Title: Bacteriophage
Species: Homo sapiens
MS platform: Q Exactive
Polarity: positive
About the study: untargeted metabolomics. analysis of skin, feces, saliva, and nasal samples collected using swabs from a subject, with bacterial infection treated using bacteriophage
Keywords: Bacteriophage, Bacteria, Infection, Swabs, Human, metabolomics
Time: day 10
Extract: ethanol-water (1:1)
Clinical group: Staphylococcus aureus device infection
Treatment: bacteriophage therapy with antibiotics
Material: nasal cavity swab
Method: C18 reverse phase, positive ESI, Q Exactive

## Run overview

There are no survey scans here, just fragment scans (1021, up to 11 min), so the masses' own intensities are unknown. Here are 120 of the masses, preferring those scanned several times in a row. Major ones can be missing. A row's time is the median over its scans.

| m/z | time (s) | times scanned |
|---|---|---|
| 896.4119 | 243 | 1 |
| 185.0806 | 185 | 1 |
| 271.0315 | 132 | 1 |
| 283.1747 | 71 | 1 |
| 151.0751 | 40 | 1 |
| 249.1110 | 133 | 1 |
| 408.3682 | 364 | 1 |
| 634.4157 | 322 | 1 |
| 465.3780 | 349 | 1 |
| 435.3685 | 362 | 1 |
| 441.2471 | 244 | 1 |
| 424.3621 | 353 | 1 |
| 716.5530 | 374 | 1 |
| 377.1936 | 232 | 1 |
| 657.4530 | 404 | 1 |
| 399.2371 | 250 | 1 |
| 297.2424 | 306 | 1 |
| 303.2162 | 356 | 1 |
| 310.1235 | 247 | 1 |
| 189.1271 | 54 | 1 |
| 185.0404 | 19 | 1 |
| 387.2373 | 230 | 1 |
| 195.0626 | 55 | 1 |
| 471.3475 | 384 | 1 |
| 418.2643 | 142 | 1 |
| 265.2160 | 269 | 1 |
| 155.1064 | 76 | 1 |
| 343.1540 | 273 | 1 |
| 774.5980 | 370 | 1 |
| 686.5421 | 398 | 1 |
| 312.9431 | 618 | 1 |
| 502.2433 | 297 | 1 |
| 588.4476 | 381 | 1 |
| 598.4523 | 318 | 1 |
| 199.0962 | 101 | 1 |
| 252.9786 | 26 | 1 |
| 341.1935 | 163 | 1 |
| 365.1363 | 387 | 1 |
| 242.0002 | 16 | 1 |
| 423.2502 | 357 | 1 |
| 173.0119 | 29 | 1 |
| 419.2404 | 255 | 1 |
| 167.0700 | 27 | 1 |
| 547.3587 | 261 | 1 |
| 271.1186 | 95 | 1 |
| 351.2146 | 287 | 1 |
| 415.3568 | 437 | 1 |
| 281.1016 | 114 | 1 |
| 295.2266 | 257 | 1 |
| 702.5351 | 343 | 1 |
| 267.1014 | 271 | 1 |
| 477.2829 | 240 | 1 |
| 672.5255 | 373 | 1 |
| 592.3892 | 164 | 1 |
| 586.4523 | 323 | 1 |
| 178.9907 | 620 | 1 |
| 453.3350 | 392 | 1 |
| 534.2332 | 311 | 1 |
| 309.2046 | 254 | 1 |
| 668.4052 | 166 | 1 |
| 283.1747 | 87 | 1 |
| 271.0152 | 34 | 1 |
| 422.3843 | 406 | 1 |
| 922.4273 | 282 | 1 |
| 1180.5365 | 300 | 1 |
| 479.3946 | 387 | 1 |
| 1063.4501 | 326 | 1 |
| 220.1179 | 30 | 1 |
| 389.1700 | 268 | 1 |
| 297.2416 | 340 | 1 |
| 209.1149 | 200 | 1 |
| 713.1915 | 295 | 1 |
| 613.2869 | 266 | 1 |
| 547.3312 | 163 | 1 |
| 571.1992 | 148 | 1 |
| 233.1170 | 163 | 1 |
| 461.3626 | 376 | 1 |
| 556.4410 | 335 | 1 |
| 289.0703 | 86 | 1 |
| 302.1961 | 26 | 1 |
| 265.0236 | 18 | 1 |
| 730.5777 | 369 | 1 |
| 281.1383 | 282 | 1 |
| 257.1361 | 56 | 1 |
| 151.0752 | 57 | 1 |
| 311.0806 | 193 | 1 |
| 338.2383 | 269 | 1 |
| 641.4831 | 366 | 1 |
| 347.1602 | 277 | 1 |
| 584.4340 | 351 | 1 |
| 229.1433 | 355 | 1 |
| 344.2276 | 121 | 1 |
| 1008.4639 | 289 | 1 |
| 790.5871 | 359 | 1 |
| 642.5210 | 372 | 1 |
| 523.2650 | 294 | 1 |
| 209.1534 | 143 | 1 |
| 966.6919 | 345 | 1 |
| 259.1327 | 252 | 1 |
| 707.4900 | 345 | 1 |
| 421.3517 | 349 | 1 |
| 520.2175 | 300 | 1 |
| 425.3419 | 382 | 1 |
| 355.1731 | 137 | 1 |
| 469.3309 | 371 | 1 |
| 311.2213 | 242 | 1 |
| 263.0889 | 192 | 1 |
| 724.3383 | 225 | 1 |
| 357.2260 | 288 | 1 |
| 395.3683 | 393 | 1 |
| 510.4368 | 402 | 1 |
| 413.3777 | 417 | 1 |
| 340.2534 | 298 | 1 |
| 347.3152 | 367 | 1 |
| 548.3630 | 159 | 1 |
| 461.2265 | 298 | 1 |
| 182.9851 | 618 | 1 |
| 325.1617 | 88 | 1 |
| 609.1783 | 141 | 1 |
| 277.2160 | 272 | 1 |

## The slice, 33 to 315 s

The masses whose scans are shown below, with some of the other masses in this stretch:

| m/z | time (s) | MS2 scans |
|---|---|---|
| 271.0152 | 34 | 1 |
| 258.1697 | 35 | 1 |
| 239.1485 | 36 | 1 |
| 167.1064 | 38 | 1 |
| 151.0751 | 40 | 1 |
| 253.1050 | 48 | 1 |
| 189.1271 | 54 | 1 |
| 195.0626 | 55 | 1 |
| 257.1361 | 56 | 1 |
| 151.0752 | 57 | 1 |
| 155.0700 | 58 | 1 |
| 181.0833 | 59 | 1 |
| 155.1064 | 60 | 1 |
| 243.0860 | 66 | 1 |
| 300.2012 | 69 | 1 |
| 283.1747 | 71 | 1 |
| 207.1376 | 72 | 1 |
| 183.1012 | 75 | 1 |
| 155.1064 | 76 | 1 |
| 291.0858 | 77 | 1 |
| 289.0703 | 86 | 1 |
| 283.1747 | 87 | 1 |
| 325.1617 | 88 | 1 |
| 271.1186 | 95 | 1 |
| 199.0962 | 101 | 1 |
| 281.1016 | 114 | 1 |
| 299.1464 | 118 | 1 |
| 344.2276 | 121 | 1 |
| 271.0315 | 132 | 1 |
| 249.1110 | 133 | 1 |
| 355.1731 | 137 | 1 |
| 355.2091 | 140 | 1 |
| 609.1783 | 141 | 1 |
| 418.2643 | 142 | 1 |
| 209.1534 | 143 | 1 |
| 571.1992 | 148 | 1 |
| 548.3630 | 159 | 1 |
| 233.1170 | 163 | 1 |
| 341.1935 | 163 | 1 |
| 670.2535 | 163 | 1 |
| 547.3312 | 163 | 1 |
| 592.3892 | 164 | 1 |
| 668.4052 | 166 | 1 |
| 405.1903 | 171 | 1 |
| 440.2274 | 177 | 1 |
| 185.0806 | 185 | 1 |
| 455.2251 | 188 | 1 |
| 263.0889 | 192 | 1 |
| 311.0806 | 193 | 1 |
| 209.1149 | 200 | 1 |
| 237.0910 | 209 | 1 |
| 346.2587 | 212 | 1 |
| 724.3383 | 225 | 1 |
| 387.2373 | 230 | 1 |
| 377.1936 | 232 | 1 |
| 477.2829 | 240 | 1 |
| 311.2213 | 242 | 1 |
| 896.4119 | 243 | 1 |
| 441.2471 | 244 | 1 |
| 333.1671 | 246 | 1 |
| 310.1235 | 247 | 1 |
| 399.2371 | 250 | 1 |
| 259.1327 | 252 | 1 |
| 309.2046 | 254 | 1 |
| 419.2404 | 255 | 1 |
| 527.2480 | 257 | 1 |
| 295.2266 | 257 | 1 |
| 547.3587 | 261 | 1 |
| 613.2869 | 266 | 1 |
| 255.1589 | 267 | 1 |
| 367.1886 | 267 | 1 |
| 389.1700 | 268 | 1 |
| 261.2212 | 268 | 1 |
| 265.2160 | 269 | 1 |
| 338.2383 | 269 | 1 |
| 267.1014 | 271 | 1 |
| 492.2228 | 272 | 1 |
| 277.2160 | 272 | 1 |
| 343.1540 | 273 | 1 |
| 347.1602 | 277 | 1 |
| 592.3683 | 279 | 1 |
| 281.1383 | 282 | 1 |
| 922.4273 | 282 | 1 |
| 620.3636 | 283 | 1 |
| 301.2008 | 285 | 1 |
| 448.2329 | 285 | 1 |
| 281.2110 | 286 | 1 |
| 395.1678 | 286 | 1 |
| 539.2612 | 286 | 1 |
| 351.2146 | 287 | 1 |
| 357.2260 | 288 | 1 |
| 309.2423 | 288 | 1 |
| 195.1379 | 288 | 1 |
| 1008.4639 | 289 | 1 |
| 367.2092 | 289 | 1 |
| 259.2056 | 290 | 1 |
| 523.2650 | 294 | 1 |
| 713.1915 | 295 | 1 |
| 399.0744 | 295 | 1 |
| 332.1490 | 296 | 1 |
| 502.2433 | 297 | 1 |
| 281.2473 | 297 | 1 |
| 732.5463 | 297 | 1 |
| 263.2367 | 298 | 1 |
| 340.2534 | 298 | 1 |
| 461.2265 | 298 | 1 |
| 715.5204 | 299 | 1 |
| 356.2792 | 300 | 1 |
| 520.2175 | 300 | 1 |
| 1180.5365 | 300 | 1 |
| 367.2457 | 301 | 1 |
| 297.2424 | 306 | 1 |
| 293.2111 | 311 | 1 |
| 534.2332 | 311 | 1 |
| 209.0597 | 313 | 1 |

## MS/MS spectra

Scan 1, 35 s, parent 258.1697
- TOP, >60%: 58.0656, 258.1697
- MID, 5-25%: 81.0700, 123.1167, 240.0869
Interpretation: Likely formula C13H23NO4 ([M+H]+, ion C13H24NO4+).
Candidates for C13H23NO4 [M+H]+, with the chance of each: 4-oxo-4-(2,2,6,6-tetramethylpiperidin-4-yl)oxybutanoic acid, CC1(C)CC(OC(=O)CCC(=O)O)CC(C)(C)N1, p=39% | COC(=O)CC(=O)OC1CC(C)(C)NC(C)(C)C1, p=7% | none of these, p=54%
Peak formulas, by exact mass: m/z 58.0656 C3H8N+ | m/z 81.0700 C6H9+ loss of C7H15NO4 | m/z 123.1167 C9H15+ loss of C4H9NO4 | m/z 258.1697 C13H24NO4+ precursor

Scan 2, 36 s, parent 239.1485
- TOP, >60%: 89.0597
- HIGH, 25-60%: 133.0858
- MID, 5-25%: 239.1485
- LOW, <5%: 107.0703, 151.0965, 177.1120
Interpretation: Ion formula C10H23O6+; adduct and structure open. Likely class: Organooxygen compounds. Possibly formed in the source.
Peak formulas, by exact mass: m/z 89.0597 C4H9O2+ loss of C6H14O4 | m/z 133.0858 C6H13O3+ loss of C4H10O3 | m/z 239.1485 C10H23O6+ precursor

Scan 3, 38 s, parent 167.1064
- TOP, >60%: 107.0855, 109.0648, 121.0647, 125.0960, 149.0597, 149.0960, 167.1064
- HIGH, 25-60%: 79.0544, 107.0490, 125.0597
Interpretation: Likely formula C10H14O2 ([M+H]+, ion C10H15O2+).
Peak formulas, by exact mass: m/z 79.0544 C6H7+ loss of C4H8O2 | m/z 107.0490 C7H7O+ loss of C3H8O | m/z 107.0855 C8H11+ loss of C2H4O2 | m/z 109.0648 C7H9O+ loss of C3H6O | m/z 121.0647 C8H9O+ loss of C2H6O | m/z 125.0597 C7H9O2+ loss of C3H6 | m/z 125.0960 C8H13O+ loss of C2H2O | m/z 149.0960 C10H13O+ loss of H2O | m/z 167.1064 C10H15O2+ precursor

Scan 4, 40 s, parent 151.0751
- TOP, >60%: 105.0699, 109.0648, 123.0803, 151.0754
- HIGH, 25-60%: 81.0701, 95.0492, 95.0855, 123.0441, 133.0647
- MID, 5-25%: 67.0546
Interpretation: Ion formula C9H11O2+; adduct and structure open.
Peak formulas, by exact mass: m/z 67.0546 C5H7+ loss of C4H4O2 | m/z 81.0701 C6H9+ loss of C3H2O2 | m/z 95.0492 C6H7O+ loss of C3H4O | m/z 95.0855 C7H11+ loss of C2O2 | m/z 105.0699 C8H9+ loss of CH2O2 | m/z 109.0648 C7H9O+ loss of C2H2O | m/z 123.0441 C7H7O2+ loss of C2H4 | m/z 123.0803 C8H11O+ loss of CO | m/z 133.0647 C9H9O+ loss of H2O | m/z 151.0754 C9H11O2+ precursor

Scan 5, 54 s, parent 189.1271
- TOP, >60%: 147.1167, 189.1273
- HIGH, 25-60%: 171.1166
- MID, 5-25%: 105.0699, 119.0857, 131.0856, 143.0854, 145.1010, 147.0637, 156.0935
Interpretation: Ion formula C13H17O+; adduct and structure open.
Peak formulas, by exact mass: m/z 105.0699 C8H9+ loss of C5H8O | m/z 119.0857 C9H11+ loss of C4H6O | m/z 131.0856 C10H11+ loss of C3H6O | m/z 143.0854 C11H11+ loss of C2H6O | m/z 145.1010 C11H13+ loss of C2H4O | m/z 147.1167 C11H15+ loss of C2H2O | m/z 156.0935 C12H12+• | m/z 171.1166 C13H15+ loss of H2O | m/z 189.1273 C13H17O+ precursor

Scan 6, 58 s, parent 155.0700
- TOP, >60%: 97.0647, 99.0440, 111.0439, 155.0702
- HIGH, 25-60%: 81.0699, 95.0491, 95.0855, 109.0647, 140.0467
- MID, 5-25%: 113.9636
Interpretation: Likely formula C8H10O3 ([M+H]+, ion C8H11O3+).
Peak formulas, by exact mass: m/z 81.0699 C6H9+ loss of C2H2O3 | m/z 95.0491 C6H7O+ loss of C2H4O2 | m/z 97.0647 C6H9O+ loss of C2H2O2 | m/z 99.0440 C5H7O2+ loss of C3H4O | m/z 109.0647 C7H9O+ loss of CH2O2 | m/z 111.0439 C6H7O2+ loss of C2H4O | m/z 140.0467 C7H8O3+• | m/z 155.0702 C8H11O3+ precursor

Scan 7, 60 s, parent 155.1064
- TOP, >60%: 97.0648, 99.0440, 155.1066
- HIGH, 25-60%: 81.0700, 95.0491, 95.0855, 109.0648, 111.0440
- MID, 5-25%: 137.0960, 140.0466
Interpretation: Ion formula C9H15O2+; adduct and structure open.
Peak formulas, by exact mass: m/z 81.0700 C6H9+ loss of C3H6O2 | m/z 95.0491 C6H7O+ loss of C3H8O | m/z 95.0855 C7H11+ loss of C2H4O2 | m/z 97.0648 C6H9O+ loss of C3H6O | m/z 99.0440 C5H7O2+ loss of C4H8 | m/z 109.0648 C7H9O+ loss of C2H6O | m/z 111.0440 C6H7O2+ loss of C3H8 | m/z 137.0960 C9H13O+ loss of H2O | m/z 155.1066 C9H15O2+ precursor

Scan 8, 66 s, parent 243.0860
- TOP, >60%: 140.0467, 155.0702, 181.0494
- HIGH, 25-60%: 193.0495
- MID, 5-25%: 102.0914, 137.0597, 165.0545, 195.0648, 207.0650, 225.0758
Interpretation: Likely formula C11H14O6 ([M+H]+, ion C11H15O6+).
Candidates for C11H14O6 [M+H]+, with the chance of each: 2,3-dihydroxy-1-(4-hydroxy-3,5-dimethoxyphenyl)propan-1-one, COc1cc(C(=O)C(O)CO)cc(OC)c1O, p=48% | methyl 2-hydroxy-2-(4-hydroxy-3,5-dimethoxyphenyl)acetate, COC(=O)C(O)c1cc(OC)c(O)c(OC)c1, p=4% | none of these, p=48%
Peak formulas, by exact mass: m/z 137.0597 C8H9O2+ loss of C3H6O4 | m/z 140.0467 C7H8O3+• | m/z 155.0702 C8H11O3+ loss of C3H4O3 | m/z 165.0545 C9H9O3+ loss of C2H6O3 | m/z 181.0494 C9H9O4+ loss of C2H6O2 | m/z 193.0495 C10H9O4+ | m/z 195.0648 C10H11O4+ loss of CH4O2 | m/z 207.0650 C11H11O4+ loss of 2 H2O | m/z 225.0758 C11H13O5+ loss of H2O

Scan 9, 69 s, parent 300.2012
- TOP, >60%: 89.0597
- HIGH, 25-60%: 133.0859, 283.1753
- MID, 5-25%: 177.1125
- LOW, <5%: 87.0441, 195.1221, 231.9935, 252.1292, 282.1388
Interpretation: Best structure, with high confidence: Hexaethylene glycol, OCCOCCOCCOCCOCCOCCO (C12H26O7, [M+NH4]+). Likely class: Organooxygen compounds.
Candidates for C12H26O7 [M+NH4]+, with the chance of each: Hexaethylene glycol, OCCOCCOCCOCCOCCOCCO, p=94% | none of these, p=6%
Peak formulas, by exact mass: m/z 87.0441 C4H7O2+ | m/z 89.0597 C4H9O2+ (*CCOCCO) | m/z 133.0859 C6H13O3+ (*CCOCCOCCO) | m/z 195.1221 C8H19O5+ (*OCCOCCOCCOCCO) | m/z 283.1753 C12H27O7+ loss of NH3

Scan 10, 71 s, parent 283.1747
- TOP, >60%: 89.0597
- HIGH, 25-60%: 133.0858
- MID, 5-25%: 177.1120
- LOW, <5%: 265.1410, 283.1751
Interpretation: Comes out with scan 9, and together they fit one molecule, C12H26O7, as [M+NH4]+ there and [M+H]+ here. [M+H]+, C12H26O7, OCCOCCOCCOCCOCCOCCO, Hexaethylene glycol [level 2] No standard was run, so an isomer is possible. Belongs to Organic oxygen compounds / Organooxygen compounds.
Peak formulas, by exact mass: m/z 89.0597 C4H9O2+ (*CCOCCO) | m/z 133.0858 C6H13O3+ (*CCOCCOCCO) | m/z 177.1120 C8H17O4+ (*CCOCCOCCOCCO) | m/z 283.1751 C12H27O7+ precursor

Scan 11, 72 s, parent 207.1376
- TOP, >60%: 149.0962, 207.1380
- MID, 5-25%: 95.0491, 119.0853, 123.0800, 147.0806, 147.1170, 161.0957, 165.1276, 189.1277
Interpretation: Ion formula C13H19O2+; adduct and structure open.
Peak formulas, by exact mass: m/z 95.0491 C6H7O+ loss of C7H12O | m/z 119.0853 C9H11+ loss of C4H8O2 | m/z 123.0800 C8H11O+ loss of C5H8O | m/z 147.0806 C10H11O+ loss of C3H8O | m/z 147.1170 C11H15+ loss of C2H4O2 | m/z 149.0962 C10H13O+ loss of C3H6O | m/z 161.0957 C11H13O+ loss of C2H6O | m/z 165.1276 C11H17O+ loss of C2H2O | m/z 189.1277 C13H17O+ loss of H2O | m/z 207.1380 C13H19O2+ precursor

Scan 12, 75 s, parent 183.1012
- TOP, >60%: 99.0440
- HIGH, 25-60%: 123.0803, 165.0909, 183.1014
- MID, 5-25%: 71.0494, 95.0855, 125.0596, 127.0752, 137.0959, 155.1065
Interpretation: Ion formula C10H15O3+; adduct and structure open.
Peak formulas, by exact mass: m/z 71.0494 C4H7O+ loss of C6H8O2 | m/z 95.0855 C7H11+ loss of C3H4O3 | m/z 99.0440 C5H7O2+ loss of C5H8O | m/z 123.0803 C8H11O+ loss of C2H4O2 | m/z 125.0596 C7H9O2+ loss of C3H6O | m/z 127.0752 C7H11O2+ loss of C3H4O | m/z 137.0959 C9H13O+ loss of CH2O2 | m/z 155.1065 C9H15O2+ loss of CO | m/z 165.0909 C10H13O2+ loss of H2O | m/z 183.1014 C10H15O3+ precursor

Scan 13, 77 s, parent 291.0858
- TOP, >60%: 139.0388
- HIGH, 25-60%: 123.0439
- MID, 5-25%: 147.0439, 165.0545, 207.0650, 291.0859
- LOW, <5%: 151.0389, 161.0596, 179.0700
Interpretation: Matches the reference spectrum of epicatechin. Formula C15H14O6, ion [M+H]+, structure c1(O)cc(O)c2c(c1)OC(c1ccc(O)c(O)c1)C(O)C2. Ambiguous: 3`,4,4`,5,7-Pentahydroxyflavan (Oc1cc(O)c2c(c1)OC(c1ccc(O)c(O)c1)CC2O) fits too.
Peak formulas, by exact mass: m/z 123.0439 C7H7O2+ loss of C8H8O4 | m/z 139.0388 C7H7O3+ loss of C8H8O3 | m/z 147.0439 C9H7O2+ loss of C6H8O4 | m/z 151.0389 C8H7O3+ loss of C7H8O3 | m/z 161.0596 C10H9O2+ loss of C5H6O4 | m/z 165.0545 C9H9O3+ loss of C6H6O3 | m/z 179.0700 C10H11O3+ loss of C5H4O3 | m/z 207.0650 C11H11O4+ loss of C4H4O2 | m/z 291.0859 C15H15O6+ precursor

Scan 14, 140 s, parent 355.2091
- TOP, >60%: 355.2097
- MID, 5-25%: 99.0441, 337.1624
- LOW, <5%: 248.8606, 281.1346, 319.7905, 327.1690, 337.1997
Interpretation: Mass differences fit H2O to 337.1997. By mass alone: 99.0441 C5H7O2+.

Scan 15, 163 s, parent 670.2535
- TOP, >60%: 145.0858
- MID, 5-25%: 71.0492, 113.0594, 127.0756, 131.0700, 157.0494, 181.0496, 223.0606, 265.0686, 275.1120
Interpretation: Candidate ion formulas, none certain: C25H45NNaO18+ 0.13. By mass alone: 157.0494 C7H9O4+, 145.0858 C7H13O3+, 131.0700 C6H11O3+, 127.0756 C7H11O2+, 113.0594 C6H9O2+, 71.0492 C4H7O+.

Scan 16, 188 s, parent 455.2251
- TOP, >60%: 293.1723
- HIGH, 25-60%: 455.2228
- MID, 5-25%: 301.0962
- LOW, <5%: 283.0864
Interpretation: Best ion formula, uncertain: C21H36NaO9+.
Peak formulas, by exact mass: m/z 293.1723 C15H26NaO4+ loss of C6H10O5 | m/z 455.2228 C21H36NaO9+ precursor

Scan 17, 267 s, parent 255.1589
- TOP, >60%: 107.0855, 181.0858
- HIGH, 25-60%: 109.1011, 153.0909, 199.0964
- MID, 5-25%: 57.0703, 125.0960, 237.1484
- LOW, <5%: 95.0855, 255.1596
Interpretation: Ion formula C14H23O4+; adduct and structure open.
Peak formulas, by exact mass: m/z 57.0703 C4H9+ loss of C10H14O4 | m/z 107.0855 C8H11+ loss of C6H12O4 | m/z 109.1011 C8H13+ loss of C6H10O4 | m/z 125.0960 C8H13O+ loss of C6H10O3 | m/z 153.0909 C9H13O2+ loss of C5H10O2 | m/z 181.0858 C10H13O3+ loss of C4H10O | m/z 199.0964 C10H15O4+ loss of C4H8 | m/z 237.1484 C14H21O3+ loss of H2O | m/z 255.1596 C14H23O4+ precursor

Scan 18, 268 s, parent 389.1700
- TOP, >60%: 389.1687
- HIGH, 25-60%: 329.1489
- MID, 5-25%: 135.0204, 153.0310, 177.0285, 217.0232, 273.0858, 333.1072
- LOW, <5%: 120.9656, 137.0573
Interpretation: Likely formula C16H31O7P ([M+Na]+, ion C16H31NaO7P+).
Peak formulas, by exact mass: m/z 137.0573 C6H10NaO2+ | m/z 177.0285 C4H11NaO4P+ | m/z 217.0232 C6H11NaO5P+ loss of C10H20O2 | m/z 273.0858 C10H19NaO5P+ loss of C6H12O2 | m/z 329.1489 C14H27NaO5P+ loss of C2H4O2 | m/z 333.1072 C12H23NaO7P+ loss of C4H8 | m/z 389.1687 C16H31NaO7P+ precursor

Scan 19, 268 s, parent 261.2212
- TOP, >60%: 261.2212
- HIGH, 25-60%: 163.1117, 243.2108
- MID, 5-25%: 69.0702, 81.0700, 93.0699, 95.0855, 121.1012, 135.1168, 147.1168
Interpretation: Ion formula C18H29O+; adduct and structure open.
Peak formulas, by exact mass: m/z 69.0702 C5H9+ loss of C13H20O | m/z 81.0700 C6H9+ loss of C12H20O | m/z 93.0699 C7H9+ loss of C11H20O | m/z 95.0855 C7H11+ loss of C11H18O | m/z 121.1012 C9H13+ loss of C9H16O | m/z 135.1168 C10H15+ loss of C8H14O | m/z 147.1168 C11H15+ loss of C7H14O | m/z 163.1117 C11H15O+ loss of C7H14 | m/z 243.2108 C18H27+ loss of H2O | m/z 261.2212 C18H29O+ precursor

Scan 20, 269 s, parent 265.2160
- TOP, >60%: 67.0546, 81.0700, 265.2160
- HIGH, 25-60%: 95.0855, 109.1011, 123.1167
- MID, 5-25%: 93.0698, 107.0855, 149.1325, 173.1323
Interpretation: Ion formula C17H29O2+; adduct and structure open.
Peak formulas, by exact mass: m/z 67.0546 C5H7+ loss of C12H22O2 | m/z 81.0700 C6H9+ loss of C11H20O2 | m/z 93.0698 C7H9+ loss of C10H20O2 | m/z 95.0855 C7H11+ loss of C10H18O2 | m/z 107.0855 C8H11+ loss of C9H18O2 | m/z 109.1011 C8H13+ loss of C9H16O2 | m/z 123.1167 C9H15+ loss of C8H14O2 | m/z 149.1325 C11H17+ loss of C6H12O2 | m/z 265.2160 C17H29O2+ precursor

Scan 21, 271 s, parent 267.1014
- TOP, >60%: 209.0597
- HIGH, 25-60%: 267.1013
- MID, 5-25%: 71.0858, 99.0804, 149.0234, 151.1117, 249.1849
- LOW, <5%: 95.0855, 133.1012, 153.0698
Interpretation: Ion formula C17H15O3+; adduct and structure open.
Peak formulas, by exact mass: m/z 149.0234 C8H5O3+ loss of C9H10 | m/z 153.0698 C12H9+ loss of C5H6O3 | m/z 209.0597 C14H9O2+ loss of C3H6O | m/z 267.1013 C17H15O3+ precursor

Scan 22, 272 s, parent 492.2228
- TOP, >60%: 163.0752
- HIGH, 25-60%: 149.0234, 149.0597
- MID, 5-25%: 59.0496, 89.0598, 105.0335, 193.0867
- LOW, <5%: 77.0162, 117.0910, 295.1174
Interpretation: Likely formula C25H30O9 ([M+NH4]+, ion C25H34NO9+). Likely class: Benzene and substituted derivatives.
Peak formulas, by exact mass: m/z 59.0496 C3H7O+ | m/z 89.0598 C4H9O2+ | m/z 105.0335 C7H5O+ | m/z 117.0910 C6H13O2+ | m/z 149.0234 C8H5O3+ | m/z 149.0597 C9H9O2+ | m/z 163.0752 C10H11O2+ | m/z 193.0867 C11H13O3+ | m/z 295.1174 C15H19O6+ loss of C10H15NO3

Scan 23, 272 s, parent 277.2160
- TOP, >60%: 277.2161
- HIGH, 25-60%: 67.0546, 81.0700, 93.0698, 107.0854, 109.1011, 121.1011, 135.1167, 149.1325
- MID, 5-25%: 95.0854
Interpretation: Ion formula C18H29O2+; adduct and structure open. Likely class: Fatty Acyls.
Peak formulas, by exact mass: m/z 67.0546 C5H7+ | m/z 81.0700 C6H9+ loss of C12H20O2 | m/z 93.0698 C7H9+ loss of C11H20O2 | m/z 95.0854 C7H11+ loss of C11H18O2 | m/z 107.0854 C8H11+ loss of C10H18O2 | m/z 109.1011 C8H13+ loss of C10H16O2 | m/z 121.1011 C9H13+ loss of C9H16O2 | m/z 135.1167 C10H15+ loss of C8H14O2 | m/z 149.1325 C11H17+ loss of C7H12O2 | m/z 277.2161 C18H29O2+ precursor

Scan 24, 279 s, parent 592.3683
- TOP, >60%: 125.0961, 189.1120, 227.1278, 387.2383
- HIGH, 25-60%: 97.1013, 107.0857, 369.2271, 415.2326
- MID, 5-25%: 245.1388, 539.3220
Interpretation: Likely formula C29H50O11 ([M+NH4]+, ion C29H54NO11+).
Peak formulas, by exact mass: m/z 97.1013 C7H13+ | m/z 107.0857 C8H11+ | m/z 125.0961 C8H13O+ | m/z 189.1120 C9H17O4+ | m/z 227.1278 C12H19O4+ | m/z 245.1388 C12H21O5+ | m/z 369.2271 C20H33O6+ | m/z 387.2383 C20H35O7+ | m/z 415.2326 C21H35O8+ loss of C8H19NO3 | m/z 539.3220 C29H47O9+ loss of 2 H2O + NH3

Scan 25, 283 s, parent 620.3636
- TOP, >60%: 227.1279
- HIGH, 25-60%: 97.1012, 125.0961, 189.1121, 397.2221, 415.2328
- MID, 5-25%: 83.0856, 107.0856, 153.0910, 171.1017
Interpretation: Best ion formula, uncertain: C30H54NO12+.
Peak formulas, by exact mass: m/z 83.0856 C6H11+ | m/z 97.1012 C7H13+ | m/z 107.0856 C8H11+ | m/z 125.0961 C8H13O+ | m/z 153.0910 C9H13O2+ | m/z 171.1017 C9H15O3+ | m/z 189.1121 C9H17O4+ | m/z 227.1279 C12H19O4+ | m/z 397.2221 C21H33O7+ | m/z 415.2328 C21H35O8+

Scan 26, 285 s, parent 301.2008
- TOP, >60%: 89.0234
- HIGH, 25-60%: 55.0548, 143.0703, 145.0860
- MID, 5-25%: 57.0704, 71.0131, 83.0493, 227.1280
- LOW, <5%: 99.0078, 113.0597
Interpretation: Ion formula C16H29O5+; adduct and structure open. Likely class: Fatty Acyls.
Candidates for C16H28O5 [M+H]+, with the chance of each: C=C(C)COC(CC(=O)OCCCC)C(=O)OCCCC (in silico), p=7% | C=CCCOC(CC(=O)OCCCC)C(=O)OCCCC (in silico), p=3% | none of these, p=90%
Peak formulas, by exact mass: m/z 55.0548 C4H7+ | m/z 57.0704 C4H9+ | m/z 71.0131 C3H3O2+ | m/z 83.0493 C5H7O+ | m/z 89.0234 C3H5O3+ | m/z 99.0078 C4H3O3+ | m/z 113.0597 C6H9O2+ loss of C10H20O3 | m/z 143.0703 C7H11O3+ loss of C9H18O2 | m/z 145.0860 C7H13O3+ loss of C9H16O2 | m/z 227.1280 C12H19O4+ loss of C4H10O

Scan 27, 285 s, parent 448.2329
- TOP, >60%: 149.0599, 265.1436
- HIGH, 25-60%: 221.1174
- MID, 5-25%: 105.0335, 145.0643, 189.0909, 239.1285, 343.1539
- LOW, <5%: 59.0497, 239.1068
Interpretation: Likely formula C24H30O7 ([M+NH4]+, ion C24H34NO7+).
Peak formulas, by exact mass: m/z 59.0497 C3H7O+ | m/z 105.0335 C7H5O+ | m/z 145.0643 C10H9O+ | m/z 149.0599 C9H9O2+ | m/z 189.0909 C12H13O2+ | m/z 221.1174 C13H17O3+ | m/z 239.1285 C13H19O4+ | m/z 265.1436 C15H21O4+ loss of C9H13NO3 | m/z 343.1539 C20H23O5+ loss of C4H11NO2

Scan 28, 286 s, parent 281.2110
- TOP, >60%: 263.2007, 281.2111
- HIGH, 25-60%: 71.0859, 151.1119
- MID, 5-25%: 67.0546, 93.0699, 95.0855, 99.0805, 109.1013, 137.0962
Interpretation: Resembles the [M+H]+ spectrum of FA 18:2;O (m/z 297.2424); the precursor differs by -CH4. That gives C17H28O3 ([M+H]+). The link is tentative.
Peak formulas, by exact mass: m/z 67.0546 C5H7+ | m/z 71.0859 C5H11+ | m/z 93.0699 C7H9+ loss of C10H20O3 | m/z 95.0855 C7H11+ loss of C10H18O3 | m/z 99.0805 C6H11O+ loss of C11H18O2 | m/z 109.1013 C8H13+ loss of C9H16O3 | m/z 137.0962 C9H13O+ loss of C8H16O2 | m/z 151.1119 C10H15O+ loss of C7H14O2 | m/z 263.2007 C17H27O2+ loss of H2O | m/z 281.2111 C17H29O3+ precursor

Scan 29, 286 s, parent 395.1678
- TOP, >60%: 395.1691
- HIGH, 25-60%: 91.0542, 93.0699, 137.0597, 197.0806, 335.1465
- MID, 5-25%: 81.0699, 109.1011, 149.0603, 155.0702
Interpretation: Likely formula C18H28O8 ([M+Na]+, ion C18H28NaO8+).
Peak formulas, by exact mass: m/z 81.0699 C6H9+ | m/z 91.0542 C7H7+ | m/z 93.0699 C7H9+ | m/z 109.1011 C8H13+ | m/z 137.0597 C8H9O2+ | m/z 149.0603 C9H9O2+ | m/z 155.0702 C8H11O3+ | m/z 197.0806 C10H13O4+ loss of C8H15NaO4 | m/z 335.1465 C16H24NaO6+ loss of C2H4O2 | m/z 395.1691 C18H28NaO8+ precursor

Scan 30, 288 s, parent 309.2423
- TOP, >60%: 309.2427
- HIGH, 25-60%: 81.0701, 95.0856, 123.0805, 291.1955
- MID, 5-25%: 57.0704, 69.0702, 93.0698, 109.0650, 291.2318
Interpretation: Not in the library, but it fragments like FA 18:3;O offset by +14.0157 = +CH2. Formula C19H32O3, [M+H]+. The scaffold is a hypothesis.
Peak formulas, by exact mass: m/z 57.0704 C4H9+ | m/z 69.0702 C5H9+ | m/z 81.0701 C6H9+ | m/z 93.0698 C7H9+ | m/z 95.0856 C7H11+ | m/z 109.0650 C7H9O+ | m/z 123.0805 C8H11O+ loss of C11H22O2 | m/z 291.2318 C19H31O2+ loss of H2O | m/z 309.2427 C19H33O3+ precursor

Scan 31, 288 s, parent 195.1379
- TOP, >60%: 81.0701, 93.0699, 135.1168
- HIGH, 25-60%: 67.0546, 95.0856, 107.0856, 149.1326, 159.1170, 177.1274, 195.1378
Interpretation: Ion formula C12H19O2+; adduct and structure open.
Peak formulas, by exact mass: m/z 67.0546 C5H7+ loss of C7H12O2 | m/z 81.0701 C6H9+ loss of C6H10O2 | m/z 93.0699 C7H9+ loss of C5H10O2 | m/z 95.0856 C7H11+ loss of C5H8O2 | m/z 107.0856 C8H11+ loss of C4H8O2 | m/z 135.1168 C10H15+ loss of C2H4O2 | m/z 149.1326 C11H17+ loss of CH2O2 | m/z 159.1170 C12H15+ loss of 2 H2O | m/z 177.1274 C12H17O+ loss of H2O | m/z 195.1378 C12H19O2+ precursor

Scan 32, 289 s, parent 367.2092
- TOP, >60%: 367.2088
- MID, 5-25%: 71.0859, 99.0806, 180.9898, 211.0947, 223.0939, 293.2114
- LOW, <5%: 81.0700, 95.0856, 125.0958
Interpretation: Likely formula C18H32O6 ([M+Na]+, ion C18H32NaO6+).
Peak formulas, by exact mass: m/z 71.0859 C5H11+ | m/z 81.0700 C6H9+ | m/z 95.0856 C7H11+ | m/z 99.0806 C6H11O+ | m/z 125.0958 C8H13O+ | m/z 211.0947 C9H16NaO4+ loss of C9H16O2 | m/z 223.0939 C10H16NaO4+ loss of C8H16O2 | m/z 293.2114 C18H29O3+ | m/z 367.2088 C18H32NaO6+ precursor

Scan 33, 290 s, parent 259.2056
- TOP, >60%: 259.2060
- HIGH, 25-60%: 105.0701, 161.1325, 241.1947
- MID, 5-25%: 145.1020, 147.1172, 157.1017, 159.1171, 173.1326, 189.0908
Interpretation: Ion formula C18H27O+; adduct and structure open.
Peak formulas, by exact mass: m/z 105.0701 C8H9+ loss of C10H18O | m/z 145.1020 C11H13+ loss of C7H14O | m/z 147.1172 C11H15+ loss of C7H12O | m/z 157.1017 C12H13+ loss of C6H14O | m/z 159.1171 C12H15+ loss of C6H12O | m/z 161.1325 C12H17+ loss of C6H10O | m/z 173.1326 C13H17+ loss of C5H10O | m/z 241.1947 C18H25+ loss of H2O | m/z 259.2060 C18H27O+ precursor

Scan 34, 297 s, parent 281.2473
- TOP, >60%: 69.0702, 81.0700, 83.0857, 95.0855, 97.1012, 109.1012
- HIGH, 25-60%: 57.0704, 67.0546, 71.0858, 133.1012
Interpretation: Ion formula C18H33O2+; adduct and structure open.
Peak formulas, by exact mass: m/z 57.0704 C4H9+ | m/z 67.0546 C5H7+ | m/z 69.0702 C5H9+ | m/z 71.0858 C5H11+ | m/z 81.0700 C6H9+ | m/z 83.0857 C6H11+ loss of C12H22O2 | m/z 95.0855 C7H11+ loss of C11H22O2 | m/z 97.1012 C7H13+ loss of C11H20O2 | m/z 109.1012 C8H13+ loss of C10H20O2 | m/z 133.1012 C10H13+

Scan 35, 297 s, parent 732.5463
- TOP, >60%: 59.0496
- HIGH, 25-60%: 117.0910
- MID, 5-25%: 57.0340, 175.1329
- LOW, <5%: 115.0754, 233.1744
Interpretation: Best structure, with high confidence: PPG (12), CC(O)COC(C)COC(C)COC(C)COC(C)COC(C)COC(C)COC(C)COC(C)COC(C)COC(C)COC(C)CO (C36H74O13, [M+NH4]+). Likely class: Organooxygen compounds.
Candidates for C36H74O13 [M+NH4]+, with the chance of each: PPG (12), CC(O)COC(C)COC(C)COC(C)COC(C)COC(C)COC(C)COC(C)COC(C)COC(C)COC(C)COC(C)CO, p=95% | none of these, p=5%
Peak formulas, by exact mass: m/z 57.0340 C3H5O+ | m/z 59.0496 C3H7O+ | m/z 115.0754 C6H11O2+ | m/z 117.0910 C6H13O2+ | m/z 175.1329 C9H19O3+

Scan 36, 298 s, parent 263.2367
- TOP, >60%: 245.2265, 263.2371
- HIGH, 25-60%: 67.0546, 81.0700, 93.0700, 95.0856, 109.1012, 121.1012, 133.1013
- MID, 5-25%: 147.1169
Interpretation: Ion formula C18H31O+; adduct and structure open. Likely class: Fatty Acyls.
Peak formulas, by exact mass: m/z 67.0546 C5H7+ loss of C13H24O | m/z 81.0700 C6H9+ loss of C12H22O | m/z 93.0700 C7H9+ loss of C11H22O | m/z 95.0856 C7H11+ loss of C11H20O | m/z 109.1012 C8H13+ loss of C10H18O | m/z 121.1012 C9H13+ loss of C9H18O | m/z 133.1013 C10H13+ loss of C8H18O | m/z 147.1169 C11H15+ loss of C7H16O | m/z 245.2265 C18H29+ loss of H2O | m/z 263.2371 C18H31O+ precursor

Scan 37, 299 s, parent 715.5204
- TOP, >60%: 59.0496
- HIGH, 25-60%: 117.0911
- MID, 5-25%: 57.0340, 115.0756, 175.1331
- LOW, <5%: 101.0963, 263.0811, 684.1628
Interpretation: Comes out with scan 35, and the two masses fit one molecule, C36H74O13, as [M+NH4]+ there and [M+H]+ here. [M+H]+ of C36H74O13, probably PPG (12), CC(O)COC(C)COC(C)COC(C)COC(C)COC(C)COC(C)COC(C)COC(C)COC(C)COC(C)COC(C)CO. Likely class: Organooxygen compounds.
Candidates for C36H74O13 [M+H]+, with the chance of each: PPG (12), CC(O)COC(C)COC(C)COC(C)COC(C)COC(C)COC(C)COC(C)COC(C)COC(C)COC(C)COC(C)CO, p=82% | none of these, p=18%
Peak formulas, by exact mass: m/z 57.0340 C3H5O+ | m/z 59.0496 C3H7O+ | m/z 115.0756 C6H11O2+ | m/z 117.0911 C6H13O2+ | m/z 175.1331 C9H19O3+

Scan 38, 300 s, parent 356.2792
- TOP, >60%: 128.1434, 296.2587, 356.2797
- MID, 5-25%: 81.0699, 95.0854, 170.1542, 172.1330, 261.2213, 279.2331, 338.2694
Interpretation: Ion formula C20H38NO4+; adduct and structure open.
Peak formulas, by exact mass: m/z 81.0699 C6H9+ | m/z 95.0854 C7H11+ | m/z 128.1434 C8H18N+ | m/z 170.1542 C10H20NO+ loss of C10H18O3 | m/z 172.1330 C9H18NO2+ loss of C11H20O2 | m/z 261.2213 C18H29O+ | m/z 296.2587 C18H34NO2+ loss of C2H4O2 | m/z 338.2694 C20H36NO3+ loss of H2O | m/z 356.2797 C20H38NO4+ precursor

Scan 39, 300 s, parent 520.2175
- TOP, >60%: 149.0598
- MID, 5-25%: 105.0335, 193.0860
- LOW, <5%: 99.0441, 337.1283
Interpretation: Likely formula C26H30O10 ([M+NH4]+, ion C26H34NO10+). Likely class: Benzene and substituted derivatives.
Candidates for C26H30O10 [M+NH4]+, with the chance of each: O=C(CCC(=O)OCCOCCOC(=O)c1ccccc1)OCCOCCOC(=O)c1ccccc1 (in silico), p=23% | none of these, p=77%
Peak formulas, by exact mass: m/z 99.0441 C5H7O2+ | m/z 105.0335 C7H5O+ | m/z 149.0598 C9H9O2+ | m/z 193.0860 C11H13O3+

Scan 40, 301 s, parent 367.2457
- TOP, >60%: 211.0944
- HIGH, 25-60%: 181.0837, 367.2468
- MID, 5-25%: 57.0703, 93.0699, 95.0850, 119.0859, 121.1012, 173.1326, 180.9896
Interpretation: Likely formula C19H36O5 ([M+Na]+, ion C19H36NaO5+).
Candidates for C19H36O5 [M+Na]+, with the chance of each: bempedoic acid, CC(C)(CCCCCC(O)CCCCCC(C)(C)C(=O)O)C(=O)O, p=14% | CCCCCCCCCC1OOC(CCCCCCCC(=O)O)O1 (in silico), p=10% | none of these, p=76%
Peak formulas, by exact mass: m/z 57.0703 C4H9+ | m/z 93.0699 C7H9+ | m/z 95.0850 C7H11+ | m/z 119.0859 C9H11+ | m/z 121.1012 C9H13+ | m/z 173.1326 C13H17+ | m/z 181.0837 C8H14NaO3+ loss of C11H22O2 | m/z 211.0944 C9H16NaO4+ loss of C10H20O | m/z 367.2468 C19H36NaO5+ precursor

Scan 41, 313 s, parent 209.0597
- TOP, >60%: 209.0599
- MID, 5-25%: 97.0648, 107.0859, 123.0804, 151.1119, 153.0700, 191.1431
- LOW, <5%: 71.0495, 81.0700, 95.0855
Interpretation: By mass alone: 71.0495 C4H7O+.

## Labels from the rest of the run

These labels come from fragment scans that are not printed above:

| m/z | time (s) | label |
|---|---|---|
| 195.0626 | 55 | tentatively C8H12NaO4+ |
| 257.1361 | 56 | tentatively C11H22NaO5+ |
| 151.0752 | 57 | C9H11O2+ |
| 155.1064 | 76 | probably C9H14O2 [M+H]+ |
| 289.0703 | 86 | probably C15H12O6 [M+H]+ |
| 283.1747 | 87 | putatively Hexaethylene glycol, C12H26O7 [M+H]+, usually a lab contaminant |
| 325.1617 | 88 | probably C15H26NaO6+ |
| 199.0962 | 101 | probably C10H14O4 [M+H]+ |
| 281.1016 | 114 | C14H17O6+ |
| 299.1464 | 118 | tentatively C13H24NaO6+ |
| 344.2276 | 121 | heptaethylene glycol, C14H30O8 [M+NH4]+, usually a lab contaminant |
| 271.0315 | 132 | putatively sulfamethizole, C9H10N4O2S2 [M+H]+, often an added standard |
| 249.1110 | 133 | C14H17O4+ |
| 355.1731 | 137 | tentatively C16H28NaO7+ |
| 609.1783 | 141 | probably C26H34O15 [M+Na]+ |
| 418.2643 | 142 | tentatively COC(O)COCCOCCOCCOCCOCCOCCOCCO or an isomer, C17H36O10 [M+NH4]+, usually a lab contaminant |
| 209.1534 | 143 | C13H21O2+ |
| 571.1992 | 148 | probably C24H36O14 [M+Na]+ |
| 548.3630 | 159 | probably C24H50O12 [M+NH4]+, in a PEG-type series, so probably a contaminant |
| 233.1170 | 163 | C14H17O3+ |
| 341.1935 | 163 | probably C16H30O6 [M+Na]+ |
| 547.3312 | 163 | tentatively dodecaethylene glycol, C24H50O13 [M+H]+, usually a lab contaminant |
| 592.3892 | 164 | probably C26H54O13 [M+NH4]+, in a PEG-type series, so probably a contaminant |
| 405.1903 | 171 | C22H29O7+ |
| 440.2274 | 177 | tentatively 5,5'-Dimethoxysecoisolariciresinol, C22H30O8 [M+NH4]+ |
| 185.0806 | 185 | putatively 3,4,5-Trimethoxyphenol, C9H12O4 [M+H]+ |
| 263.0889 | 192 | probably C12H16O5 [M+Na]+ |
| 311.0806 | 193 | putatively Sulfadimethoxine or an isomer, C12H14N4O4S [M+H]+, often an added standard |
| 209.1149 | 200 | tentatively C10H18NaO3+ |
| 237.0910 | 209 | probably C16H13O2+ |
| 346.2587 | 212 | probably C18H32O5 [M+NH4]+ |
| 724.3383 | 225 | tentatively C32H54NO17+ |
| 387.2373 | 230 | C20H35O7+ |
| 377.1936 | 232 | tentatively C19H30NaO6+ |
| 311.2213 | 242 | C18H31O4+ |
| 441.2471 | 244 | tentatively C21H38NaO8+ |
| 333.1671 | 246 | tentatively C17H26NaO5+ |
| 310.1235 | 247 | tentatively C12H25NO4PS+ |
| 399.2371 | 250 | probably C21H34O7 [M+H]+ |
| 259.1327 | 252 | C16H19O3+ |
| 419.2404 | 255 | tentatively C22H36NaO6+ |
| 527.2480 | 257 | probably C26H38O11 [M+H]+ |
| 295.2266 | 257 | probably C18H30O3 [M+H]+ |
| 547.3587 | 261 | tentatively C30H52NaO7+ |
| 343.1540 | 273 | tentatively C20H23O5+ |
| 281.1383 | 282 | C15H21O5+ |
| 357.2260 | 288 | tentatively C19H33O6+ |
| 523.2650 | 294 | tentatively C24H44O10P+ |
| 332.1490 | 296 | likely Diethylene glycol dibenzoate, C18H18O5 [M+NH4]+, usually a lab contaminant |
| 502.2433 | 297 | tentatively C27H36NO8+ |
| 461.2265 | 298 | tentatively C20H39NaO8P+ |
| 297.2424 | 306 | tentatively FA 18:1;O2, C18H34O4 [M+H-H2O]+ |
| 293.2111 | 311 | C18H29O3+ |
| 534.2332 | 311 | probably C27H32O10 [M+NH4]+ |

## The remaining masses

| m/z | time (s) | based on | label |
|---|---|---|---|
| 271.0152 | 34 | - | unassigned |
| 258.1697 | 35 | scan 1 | probably C13H23NO4 [M+H]+ |
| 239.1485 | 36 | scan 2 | C10H23O6+ |
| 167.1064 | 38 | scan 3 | probably C10H14O2 [M+H]+ |
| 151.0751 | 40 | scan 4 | C9H11O2+ |
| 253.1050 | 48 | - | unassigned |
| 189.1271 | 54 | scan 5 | C13H17O+ |
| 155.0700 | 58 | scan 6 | probably C8H10O3 [M+H]+ |
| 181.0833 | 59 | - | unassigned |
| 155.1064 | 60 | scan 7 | C9H15O2+ |
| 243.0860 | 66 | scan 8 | probably C11H14O6 [M+H]+ |
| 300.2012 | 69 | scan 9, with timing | probably [M+NH4]+ of the molecule that gives 283.1747 (putatively Hexaethylene glycol), usually a lab contaminant |
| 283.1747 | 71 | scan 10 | putatively Hexaethylene glycol, C12H26O7 [M+H]+, usually a lab contaminant |
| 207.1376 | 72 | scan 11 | C13H19O2+ |
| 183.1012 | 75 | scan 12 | C10H15O3+ |
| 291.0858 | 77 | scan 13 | putatively epicatechin or an isomer, C15H14O6 [M+H]+ |
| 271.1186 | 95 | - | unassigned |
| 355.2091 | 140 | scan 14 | unassigned |
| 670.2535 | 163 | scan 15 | unassigned |
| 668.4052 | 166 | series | likely an ethoxylated polymer, in a series 44.026 Da apart in neutral mass |
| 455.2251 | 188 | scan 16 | tentatively C21H36NaO9+ |
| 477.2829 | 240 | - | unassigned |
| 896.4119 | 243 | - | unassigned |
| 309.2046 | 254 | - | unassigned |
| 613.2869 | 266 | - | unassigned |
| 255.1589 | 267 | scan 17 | C14H23O4+ |
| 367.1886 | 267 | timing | probably [M+H]+ of the molecule that gives 389.1700 (C16H31O7P) |
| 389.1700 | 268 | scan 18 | probably C16H31O7P [M+Na]+ |
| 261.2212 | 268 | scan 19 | C18H29O+ |
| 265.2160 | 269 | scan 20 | C17H29O2+ |
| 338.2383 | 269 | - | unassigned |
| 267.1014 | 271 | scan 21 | C17H15O3+ |
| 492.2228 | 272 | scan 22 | probably C25H30O9 [M+NH4]+ |
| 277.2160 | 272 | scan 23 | C18H29O2+ |
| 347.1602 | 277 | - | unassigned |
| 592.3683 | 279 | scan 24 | probably C29H50O11 [M+NH4]+ |
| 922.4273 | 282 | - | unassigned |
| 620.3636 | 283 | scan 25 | tentatively C30H54NO12+ |
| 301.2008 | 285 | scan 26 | C16H29O5+ |
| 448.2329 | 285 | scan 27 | probably C24H30O7 [M+NH4]+ |
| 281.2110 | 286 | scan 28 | probably C17H28O3 [M+H]+ |
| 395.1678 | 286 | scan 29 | probably C18H28O8 [M+Na]+ |
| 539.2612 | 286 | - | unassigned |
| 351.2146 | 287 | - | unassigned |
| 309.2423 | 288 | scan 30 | probably C19H32O3 [M+H]+ |
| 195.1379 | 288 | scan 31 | C12H19O2+ |
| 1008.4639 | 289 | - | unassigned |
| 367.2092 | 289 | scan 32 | probably C18H32O6 [M+Na]+ |
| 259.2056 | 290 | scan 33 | C18H27O+ |
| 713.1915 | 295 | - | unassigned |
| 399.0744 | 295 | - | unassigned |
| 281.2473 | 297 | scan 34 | C18H33O2+ |
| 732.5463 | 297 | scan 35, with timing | probably [M+NH4]+ of the molecule that gives 715.5204 (likely PPG (12)), usually a lab contaminant |
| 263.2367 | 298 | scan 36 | C18H31O+ |
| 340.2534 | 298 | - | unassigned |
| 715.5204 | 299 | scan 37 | likely PPG (12), C36H74O13 [M+H]+, usually a lab contaminant |
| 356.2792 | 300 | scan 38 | C20H38NO4+ |
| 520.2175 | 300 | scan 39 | probably C26H30O10 [M+NH4]+ |
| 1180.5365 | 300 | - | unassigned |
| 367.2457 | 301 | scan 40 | probably C19H36O5 [M+Na]+ |
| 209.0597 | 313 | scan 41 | unassigned |

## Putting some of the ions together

- At 71 s, 2 masses probably come from one molecule, putatively Hexaethylene glycol (C12H26O7), usually a lab contaminant: 283.1747 [M+H]+ and 300.2012 [M+NH4]+.
- At 268 s, 2 masses probably come from one molecule, C16H31O7P: 389.1700 [M+Na]+ and 367.1886 [M+H]+.
- At 299 s, 2 masses probably come from one molecule, likely PPG (12) (C36H74O13), usually a lab contaminant: 715.5204 [M+H]+ and 732.5463 [M+NH4]+.